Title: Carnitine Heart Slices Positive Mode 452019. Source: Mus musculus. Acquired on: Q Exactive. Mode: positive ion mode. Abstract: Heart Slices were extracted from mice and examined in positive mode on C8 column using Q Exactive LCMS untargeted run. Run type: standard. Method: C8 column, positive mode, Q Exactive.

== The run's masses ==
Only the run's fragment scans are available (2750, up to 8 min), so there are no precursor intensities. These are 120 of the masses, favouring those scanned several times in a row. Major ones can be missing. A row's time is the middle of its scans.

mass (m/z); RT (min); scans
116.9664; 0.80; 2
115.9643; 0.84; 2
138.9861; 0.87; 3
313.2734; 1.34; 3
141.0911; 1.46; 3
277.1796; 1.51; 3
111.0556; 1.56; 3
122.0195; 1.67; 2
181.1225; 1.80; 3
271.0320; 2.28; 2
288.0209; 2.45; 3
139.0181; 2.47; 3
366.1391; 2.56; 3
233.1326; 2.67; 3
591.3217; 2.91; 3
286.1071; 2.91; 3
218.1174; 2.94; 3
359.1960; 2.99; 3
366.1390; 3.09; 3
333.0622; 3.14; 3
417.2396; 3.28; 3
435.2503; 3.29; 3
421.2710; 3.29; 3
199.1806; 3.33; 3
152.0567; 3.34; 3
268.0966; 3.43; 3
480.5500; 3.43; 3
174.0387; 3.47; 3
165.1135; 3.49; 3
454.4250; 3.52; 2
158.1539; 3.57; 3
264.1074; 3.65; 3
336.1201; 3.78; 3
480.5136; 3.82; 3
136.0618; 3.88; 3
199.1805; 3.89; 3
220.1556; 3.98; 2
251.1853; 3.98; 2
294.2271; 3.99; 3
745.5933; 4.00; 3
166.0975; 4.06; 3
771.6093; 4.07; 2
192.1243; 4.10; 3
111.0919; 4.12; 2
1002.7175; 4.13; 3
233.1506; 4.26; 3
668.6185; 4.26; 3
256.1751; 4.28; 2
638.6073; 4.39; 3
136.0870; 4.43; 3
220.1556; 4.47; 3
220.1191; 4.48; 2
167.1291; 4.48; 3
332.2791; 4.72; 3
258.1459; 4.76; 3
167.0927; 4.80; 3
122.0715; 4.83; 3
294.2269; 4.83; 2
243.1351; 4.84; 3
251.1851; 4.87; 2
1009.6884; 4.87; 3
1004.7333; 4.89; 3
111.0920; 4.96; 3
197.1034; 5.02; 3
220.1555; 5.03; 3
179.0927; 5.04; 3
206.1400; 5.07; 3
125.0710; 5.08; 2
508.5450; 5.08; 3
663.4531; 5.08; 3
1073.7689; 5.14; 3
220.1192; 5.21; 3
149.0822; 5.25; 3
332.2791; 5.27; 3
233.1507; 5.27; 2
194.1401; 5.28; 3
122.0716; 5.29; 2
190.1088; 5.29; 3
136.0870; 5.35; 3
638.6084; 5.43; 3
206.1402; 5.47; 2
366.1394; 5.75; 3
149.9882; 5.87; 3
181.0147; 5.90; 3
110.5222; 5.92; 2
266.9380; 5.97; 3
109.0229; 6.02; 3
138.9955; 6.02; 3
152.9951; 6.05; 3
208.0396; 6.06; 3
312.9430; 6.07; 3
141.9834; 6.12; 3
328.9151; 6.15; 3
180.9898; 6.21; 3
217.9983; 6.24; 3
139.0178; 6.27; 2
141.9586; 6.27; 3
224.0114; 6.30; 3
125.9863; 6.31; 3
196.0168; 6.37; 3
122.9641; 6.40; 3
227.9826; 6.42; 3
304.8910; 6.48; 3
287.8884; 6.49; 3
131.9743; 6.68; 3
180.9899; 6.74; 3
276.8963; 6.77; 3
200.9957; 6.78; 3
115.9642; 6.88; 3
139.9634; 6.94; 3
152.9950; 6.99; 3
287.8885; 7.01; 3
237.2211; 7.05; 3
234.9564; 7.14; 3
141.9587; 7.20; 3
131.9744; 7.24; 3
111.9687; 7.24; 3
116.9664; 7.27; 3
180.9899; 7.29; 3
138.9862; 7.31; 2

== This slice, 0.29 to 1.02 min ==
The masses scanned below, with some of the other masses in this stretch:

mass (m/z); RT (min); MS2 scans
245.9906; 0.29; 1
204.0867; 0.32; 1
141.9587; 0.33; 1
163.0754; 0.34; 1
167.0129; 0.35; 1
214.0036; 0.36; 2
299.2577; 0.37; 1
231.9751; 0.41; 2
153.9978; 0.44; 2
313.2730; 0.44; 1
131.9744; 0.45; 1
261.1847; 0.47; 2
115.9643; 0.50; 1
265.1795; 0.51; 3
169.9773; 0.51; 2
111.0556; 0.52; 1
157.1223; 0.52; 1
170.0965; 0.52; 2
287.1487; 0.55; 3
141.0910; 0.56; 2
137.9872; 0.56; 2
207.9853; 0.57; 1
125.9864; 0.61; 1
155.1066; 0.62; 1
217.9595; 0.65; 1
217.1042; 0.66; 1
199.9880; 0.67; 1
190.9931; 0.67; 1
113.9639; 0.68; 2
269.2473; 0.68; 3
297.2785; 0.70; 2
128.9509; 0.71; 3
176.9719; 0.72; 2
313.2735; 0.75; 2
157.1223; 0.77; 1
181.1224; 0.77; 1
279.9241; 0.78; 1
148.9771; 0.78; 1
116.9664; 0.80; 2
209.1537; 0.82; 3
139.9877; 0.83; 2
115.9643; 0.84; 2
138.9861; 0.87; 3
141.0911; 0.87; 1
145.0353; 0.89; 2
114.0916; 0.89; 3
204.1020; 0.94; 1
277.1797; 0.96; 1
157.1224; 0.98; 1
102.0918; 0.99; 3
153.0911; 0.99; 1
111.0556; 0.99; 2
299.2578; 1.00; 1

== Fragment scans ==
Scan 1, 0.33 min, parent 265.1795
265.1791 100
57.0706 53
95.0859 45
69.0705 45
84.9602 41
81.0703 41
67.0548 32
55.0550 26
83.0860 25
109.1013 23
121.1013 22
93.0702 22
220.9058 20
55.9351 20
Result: Best ion formula, uncertain: C16H25O3+. (p = 0.90).
Annotated peaks:
- 55.0550: C4H7+
- 57.0706: C4H9+
- 67.0548: C5H7+
- 69.0705: C5H9+
- 81.0703: C6H9+
- 83.0860: C6H11+
- 93.0702: C7H9+
- 95.0859: C7H11+
- 109.1013: C8H13+
- 121.1013: C9H13+
- 265.1791: precursor

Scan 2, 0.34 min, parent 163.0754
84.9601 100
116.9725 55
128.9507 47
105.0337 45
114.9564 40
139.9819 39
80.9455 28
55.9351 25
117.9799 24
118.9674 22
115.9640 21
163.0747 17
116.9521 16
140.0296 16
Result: Best ion formula, uncertain: C10H11O2+. Some main peaks are unassigned, so the spectrum may be mixed.

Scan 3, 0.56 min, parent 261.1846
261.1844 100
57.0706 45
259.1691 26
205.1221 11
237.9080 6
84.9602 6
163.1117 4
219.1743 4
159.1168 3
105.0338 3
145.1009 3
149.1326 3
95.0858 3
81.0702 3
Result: Likely formula C17H24O2 ([M+H]+, ion C17H25O2+). (p = 0.95).
Annotated peaks:
- 57.0706: C4H9+
- 81.0702: C6H9+
- 95.0858: C7H11+
- 105.0338: C7H5O+
- 145.1009: C11H13+
- 149.1326: C11H17+
- 159.1168: C12H15+
- 163.1117: C11H15O+ (loss of C6H10O)
- 205.1221: C13H17O2+ (loss of C4H8)
- 219.1743: C15H23O+ (loss of C2H2O)
- 261.1844: precursor

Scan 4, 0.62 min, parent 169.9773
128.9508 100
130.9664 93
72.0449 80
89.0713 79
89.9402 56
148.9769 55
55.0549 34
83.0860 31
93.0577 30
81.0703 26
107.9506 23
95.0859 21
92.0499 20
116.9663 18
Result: Likely inorganic or metal-containing ion. (p = 0.80)

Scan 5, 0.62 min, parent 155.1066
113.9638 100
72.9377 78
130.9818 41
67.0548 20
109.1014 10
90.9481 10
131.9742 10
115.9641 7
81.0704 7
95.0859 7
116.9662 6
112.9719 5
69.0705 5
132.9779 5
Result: Likely formula C9H14O2 ([M+H]+, ion C9H15O2+). Some main peaks are unassigned, so the spectrum may be mixed.

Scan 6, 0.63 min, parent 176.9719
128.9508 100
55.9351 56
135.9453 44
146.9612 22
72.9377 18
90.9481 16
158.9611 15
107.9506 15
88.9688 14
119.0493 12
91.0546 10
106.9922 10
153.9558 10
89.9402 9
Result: Likely inorganic or metal-containing ion. (p = 0.80)

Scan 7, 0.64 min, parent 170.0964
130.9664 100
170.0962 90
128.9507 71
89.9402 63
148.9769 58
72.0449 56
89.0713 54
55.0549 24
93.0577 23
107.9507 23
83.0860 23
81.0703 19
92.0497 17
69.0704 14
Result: Best ion formula, uncertain: C12H12N+. Some main peaks are unassigned, so the spectrum may be mixed.

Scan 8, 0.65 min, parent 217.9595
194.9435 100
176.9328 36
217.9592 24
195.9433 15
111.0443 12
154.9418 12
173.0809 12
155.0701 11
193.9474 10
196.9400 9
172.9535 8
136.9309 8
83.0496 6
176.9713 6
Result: Likely inorganic or metal-containing ion. (p = 0.80)

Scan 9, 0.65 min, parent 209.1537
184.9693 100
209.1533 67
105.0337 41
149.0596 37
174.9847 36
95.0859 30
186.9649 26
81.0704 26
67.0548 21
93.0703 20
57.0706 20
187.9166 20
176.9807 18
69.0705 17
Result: Ion formula C13H21O2+; adduct and structure open. A better scan would help confirm this.

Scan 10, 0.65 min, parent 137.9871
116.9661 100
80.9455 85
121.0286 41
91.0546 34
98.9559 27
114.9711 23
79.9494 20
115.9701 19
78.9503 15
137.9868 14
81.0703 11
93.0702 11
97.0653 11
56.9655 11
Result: Likely inorganic or metal-containing ion. A better scan would help confirm this. (p = 0.78)

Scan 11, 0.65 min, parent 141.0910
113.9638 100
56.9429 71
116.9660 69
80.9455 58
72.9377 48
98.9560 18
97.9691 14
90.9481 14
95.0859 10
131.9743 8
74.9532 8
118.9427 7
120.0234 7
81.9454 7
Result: Likely inorganic or metal-containing ion. (p = 0.80)

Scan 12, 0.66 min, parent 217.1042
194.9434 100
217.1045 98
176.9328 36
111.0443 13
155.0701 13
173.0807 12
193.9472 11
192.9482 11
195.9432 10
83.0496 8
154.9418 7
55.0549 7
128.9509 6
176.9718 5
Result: Best ion formula, uncertain: C8H18NaO5+. The call may need more than this one scan. Some main peaks are unassigned, so the spectrum may be mixed.

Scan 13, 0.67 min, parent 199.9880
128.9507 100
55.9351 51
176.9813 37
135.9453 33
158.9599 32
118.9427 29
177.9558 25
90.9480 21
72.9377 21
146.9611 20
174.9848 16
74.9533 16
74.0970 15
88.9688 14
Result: Likely inorganic or metal-containing ion. (p = 0.80)

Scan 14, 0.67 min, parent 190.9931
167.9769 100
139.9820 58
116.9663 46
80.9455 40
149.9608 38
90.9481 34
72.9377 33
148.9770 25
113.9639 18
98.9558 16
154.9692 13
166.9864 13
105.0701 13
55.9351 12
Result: Likely inorganic or metal-containing ion. (p = 0.80)

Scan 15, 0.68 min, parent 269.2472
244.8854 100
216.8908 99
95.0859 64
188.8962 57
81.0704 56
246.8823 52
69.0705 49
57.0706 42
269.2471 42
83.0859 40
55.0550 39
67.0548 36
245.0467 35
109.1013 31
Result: Ion formula C17H33O2+; adduct and structure open. (p = 0.92).
Annotated peaks:
- 55.0550: C4H7+
- 57.0706: C4H9+
- 67.0548: C5H7+
- 69.0705: C5H9+
- 81.0704: C6H9+
- 83.0859: C6H11+
- 95.0859: C7H11+
- 109.1013: C8H13+
- 269.2471: precursor

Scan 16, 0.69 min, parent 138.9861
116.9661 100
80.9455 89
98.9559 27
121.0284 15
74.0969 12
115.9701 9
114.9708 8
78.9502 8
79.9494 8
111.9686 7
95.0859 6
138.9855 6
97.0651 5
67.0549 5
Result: Likely inorganic or metal-containing ion. (p = 0.80)

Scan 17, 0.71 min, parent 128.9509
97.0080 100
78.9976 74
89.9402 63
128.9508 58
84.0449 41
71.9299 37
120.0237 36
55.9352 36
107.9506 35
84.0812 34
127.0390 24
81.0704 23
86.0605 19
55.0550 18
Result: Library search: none. Formula: undetermined.

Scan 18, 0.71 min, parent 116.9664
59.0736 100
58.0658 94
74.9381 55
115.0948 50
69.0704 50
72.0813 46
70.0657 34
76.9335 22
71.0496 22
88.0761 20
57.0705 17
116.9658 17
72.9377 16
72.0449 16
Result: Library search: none. Formula: undetermined.

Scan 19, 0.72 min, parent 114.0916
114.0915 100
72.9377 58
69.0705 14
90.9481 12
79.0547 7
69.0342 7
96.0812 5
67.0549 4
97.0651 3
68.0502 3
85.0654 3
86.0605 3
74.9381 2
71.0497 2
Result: Best ion formula, uncertain: C6H12NO+.

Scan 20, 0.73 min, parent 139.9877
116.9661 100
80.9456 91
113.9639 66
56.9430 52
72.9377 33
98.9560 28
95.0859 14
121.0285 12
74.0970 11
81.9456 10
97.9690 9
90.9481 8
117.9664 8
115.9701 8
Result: Likely inorganic or metal-containing ion. (p = 0.80)

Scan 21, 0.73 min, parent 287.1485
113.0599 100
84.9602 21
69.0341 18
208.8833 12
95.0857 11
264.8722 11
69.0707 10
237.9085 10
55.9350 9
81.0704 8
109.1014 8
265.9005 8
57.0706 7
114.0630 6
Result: Tentatively C=C(C)C(=O)OCCOCCOCCOC(=O)C(=C)C (C14H22O6, [M+H]+). (p = 0.68).
Annotated peaks:
- 57.0706: C4H9+
- 69.0341: C4H5O+
- 69.0707: C5H9+
- 81.0704: C6H9+
- 95.0857: C7H11+
- 109.1014: C8H13+
- 113.0599: C6H9O2+
Candidates for C14H22O6 [M+H]+, with the chance of each:
- C=C(C)C(=O)OCCOCCOCCOC(=O)C(=C)C 0.68
- none of these 0.32

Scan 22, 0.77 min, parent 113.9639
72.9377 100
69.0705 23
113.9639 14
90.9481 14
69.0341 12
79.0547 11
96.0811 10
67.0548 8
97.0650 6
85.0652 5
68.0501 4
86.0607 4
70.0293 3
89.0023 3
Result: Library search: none. Formula: undetermined.

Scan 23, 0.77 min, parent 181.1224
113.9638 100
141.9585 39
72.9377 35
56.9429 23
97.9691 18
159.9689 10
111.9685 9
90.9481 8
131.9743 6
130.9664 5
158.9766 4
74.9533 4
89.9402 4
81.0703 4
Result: Best ion formula, uncertain: C11H17O2+. The call may need more than this one scan. Some main peaks are unassigned, so the spectrum may be mixed.

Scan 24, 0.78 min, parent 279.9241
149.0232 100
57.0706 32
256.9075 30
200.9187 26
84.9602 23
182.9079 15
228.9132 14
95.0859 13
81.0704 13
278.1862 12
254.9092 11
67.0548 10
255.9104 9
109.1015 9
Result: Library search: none. Formula: undetermined.

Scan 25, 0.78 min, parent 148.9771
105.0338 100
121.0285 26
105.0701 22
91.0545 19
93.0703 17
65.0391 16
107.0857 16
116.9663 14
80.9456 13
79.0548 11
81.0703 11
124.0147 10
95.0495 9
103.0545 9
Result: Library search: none. Formula: undetermined.

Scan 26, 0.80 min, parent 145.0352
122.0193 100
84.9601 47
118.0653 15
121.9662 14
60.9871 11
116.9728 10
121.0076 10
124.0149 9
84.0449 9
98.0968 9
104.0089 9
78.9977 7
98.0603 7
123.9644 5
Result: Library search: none. Formula: undetermined.

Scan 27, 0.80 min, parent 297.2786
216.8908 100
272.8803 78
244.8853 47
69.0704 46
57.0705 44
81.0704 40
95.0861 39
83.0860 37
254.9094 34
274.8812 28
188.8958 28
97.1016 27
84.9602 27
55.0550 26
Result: Ion formula C19H37O2+; adduct and structure open. Some main peaks are unassigned, so the spectrum may be mixed.

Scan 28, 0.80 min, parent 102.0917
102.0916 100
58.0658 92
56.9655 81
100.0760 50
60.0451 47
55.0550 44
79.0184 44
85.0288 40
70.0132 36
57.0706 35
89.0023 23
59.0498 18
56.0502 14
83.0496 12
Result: Ion formula C5H12NO+; adduct and structure open.

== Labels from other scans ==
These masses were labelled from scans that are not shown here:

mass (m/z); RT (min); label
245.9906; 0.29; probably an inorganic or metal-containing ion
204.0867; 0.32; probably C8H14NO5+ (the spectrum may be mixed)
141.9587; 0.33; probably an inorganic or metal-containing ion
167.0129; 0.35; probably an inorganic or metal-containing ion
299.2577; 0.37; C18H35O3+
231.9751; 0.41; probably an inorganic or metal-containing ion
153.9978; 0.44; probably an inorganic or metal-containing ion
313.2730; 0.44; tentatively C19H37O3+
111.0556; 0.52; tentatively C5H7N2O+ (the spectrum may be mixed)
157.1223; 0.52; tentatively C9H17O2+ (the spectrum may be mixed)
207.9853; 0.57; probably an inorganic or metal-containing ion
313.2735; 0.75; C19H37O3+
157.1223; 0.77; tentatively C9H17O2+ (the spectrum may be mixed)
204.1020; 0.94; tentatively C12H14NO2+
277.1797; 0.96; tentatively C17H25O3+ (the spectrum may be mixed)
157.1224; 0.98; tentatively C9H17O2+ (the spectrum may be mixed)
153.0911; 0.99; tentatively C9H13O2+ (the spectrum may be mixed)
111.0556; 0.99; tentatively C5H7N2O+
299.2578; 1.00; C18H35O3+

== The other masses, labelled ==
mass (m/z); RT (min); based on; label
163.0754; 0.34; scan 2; tentatively C10H11O2+ (the spectrum may be mixed)
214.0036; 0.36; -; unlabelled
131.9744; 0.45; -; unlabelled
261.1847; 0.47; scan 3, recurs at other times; probably C17H24O2 [M+H]+ (perhaps background, or a peak's tail)
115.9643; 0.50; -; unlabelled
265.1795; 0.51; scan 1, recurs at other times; tentatively C16H25O3+ (perhaps background, or a peak's tail)
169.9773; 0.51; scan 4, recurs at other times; probably an inorganic or metal-containing ion (perhaps background, or a peak's tail)
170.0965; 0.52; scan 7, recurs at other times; tentatively C12H12N+ (the spectrum may be mixed) (perhaps background, or a peak's tail)
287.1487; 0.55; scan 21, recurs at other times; tentatively C=C(C)C(=O)OCCOCCOCCOC(=O)C(=C)C, C14H22O6 [M+H]+, usually a lab contaminant (perhaps background, or a peak's tail)
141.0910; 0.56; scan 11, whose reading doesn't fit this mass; unlabelled
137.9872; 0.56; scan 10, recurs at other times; probably an inorganic or metal-containing ion (perhaps background, or a peak's tail)
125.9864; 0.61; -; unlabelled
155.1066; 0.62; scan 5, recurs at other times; probably C9H14O2 [M+H]+ (the spectrum may be mixed) (perhaps background, or a peak's tail)
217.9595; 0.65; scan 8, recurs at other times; probably an inorganic or metal-containing ion (perhaps background, or a peak's tail)
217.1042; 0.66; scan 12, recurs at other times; tentatively C8H18NaO5+ (the spectrum may be mixed) (perhaps background, or a peak's tail)
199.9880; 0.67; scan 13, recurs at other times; probably an inorganic or metal-containing ion (perhaps background, or a peak's tail)
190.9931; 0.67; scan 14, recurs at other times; probably an inorganic or metal-containing ion (perhaps background, or a peak's tail)
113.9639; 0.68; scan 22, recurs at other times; unlabelled (perhaps background, or a peak's tail)
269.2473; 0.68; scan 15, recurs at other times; C17H33O2+ (perhaps background, or a peak's tail)
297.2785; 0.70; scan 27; probably C19H37O2+ (the spectrum may be mixed)
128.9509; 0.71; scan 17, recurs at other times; unlabelled (perhaps background, or a peak's tail)
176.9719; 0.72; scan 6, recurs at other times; probably an inorganic or metal-containing ion (perhaps background, or a peak's tail)
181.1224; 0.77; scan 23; tentatively C11H17O2+ (the spectrum may be mixed)
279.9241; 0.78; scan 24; unlabelled
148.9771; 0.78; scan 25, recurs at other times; unlabelled (perhaps background, or a peak's tail)
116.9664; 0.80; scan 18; unlabelled
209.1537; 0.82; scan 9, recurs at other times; probably C13H21O2+ (perhaps background, or a peak's tail)
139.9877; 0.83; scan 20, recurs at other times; probably an inorganic or metal-containing ion (perhaps background, or a peak's tail)
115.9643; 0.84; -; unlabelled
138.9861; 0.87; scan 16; probably an inorganic or metal-containing ion
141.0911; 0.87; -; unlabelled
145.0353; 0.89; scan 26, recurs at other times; unlabelled (perhaps background, or a peak's tail)
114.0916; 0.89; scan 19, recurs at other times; tentatively C6H12NO+ (perhaps background, or a peak's tail)
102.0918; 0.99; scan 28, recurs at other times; probably C5H12NO+ (perhaps background, or a peak's tail)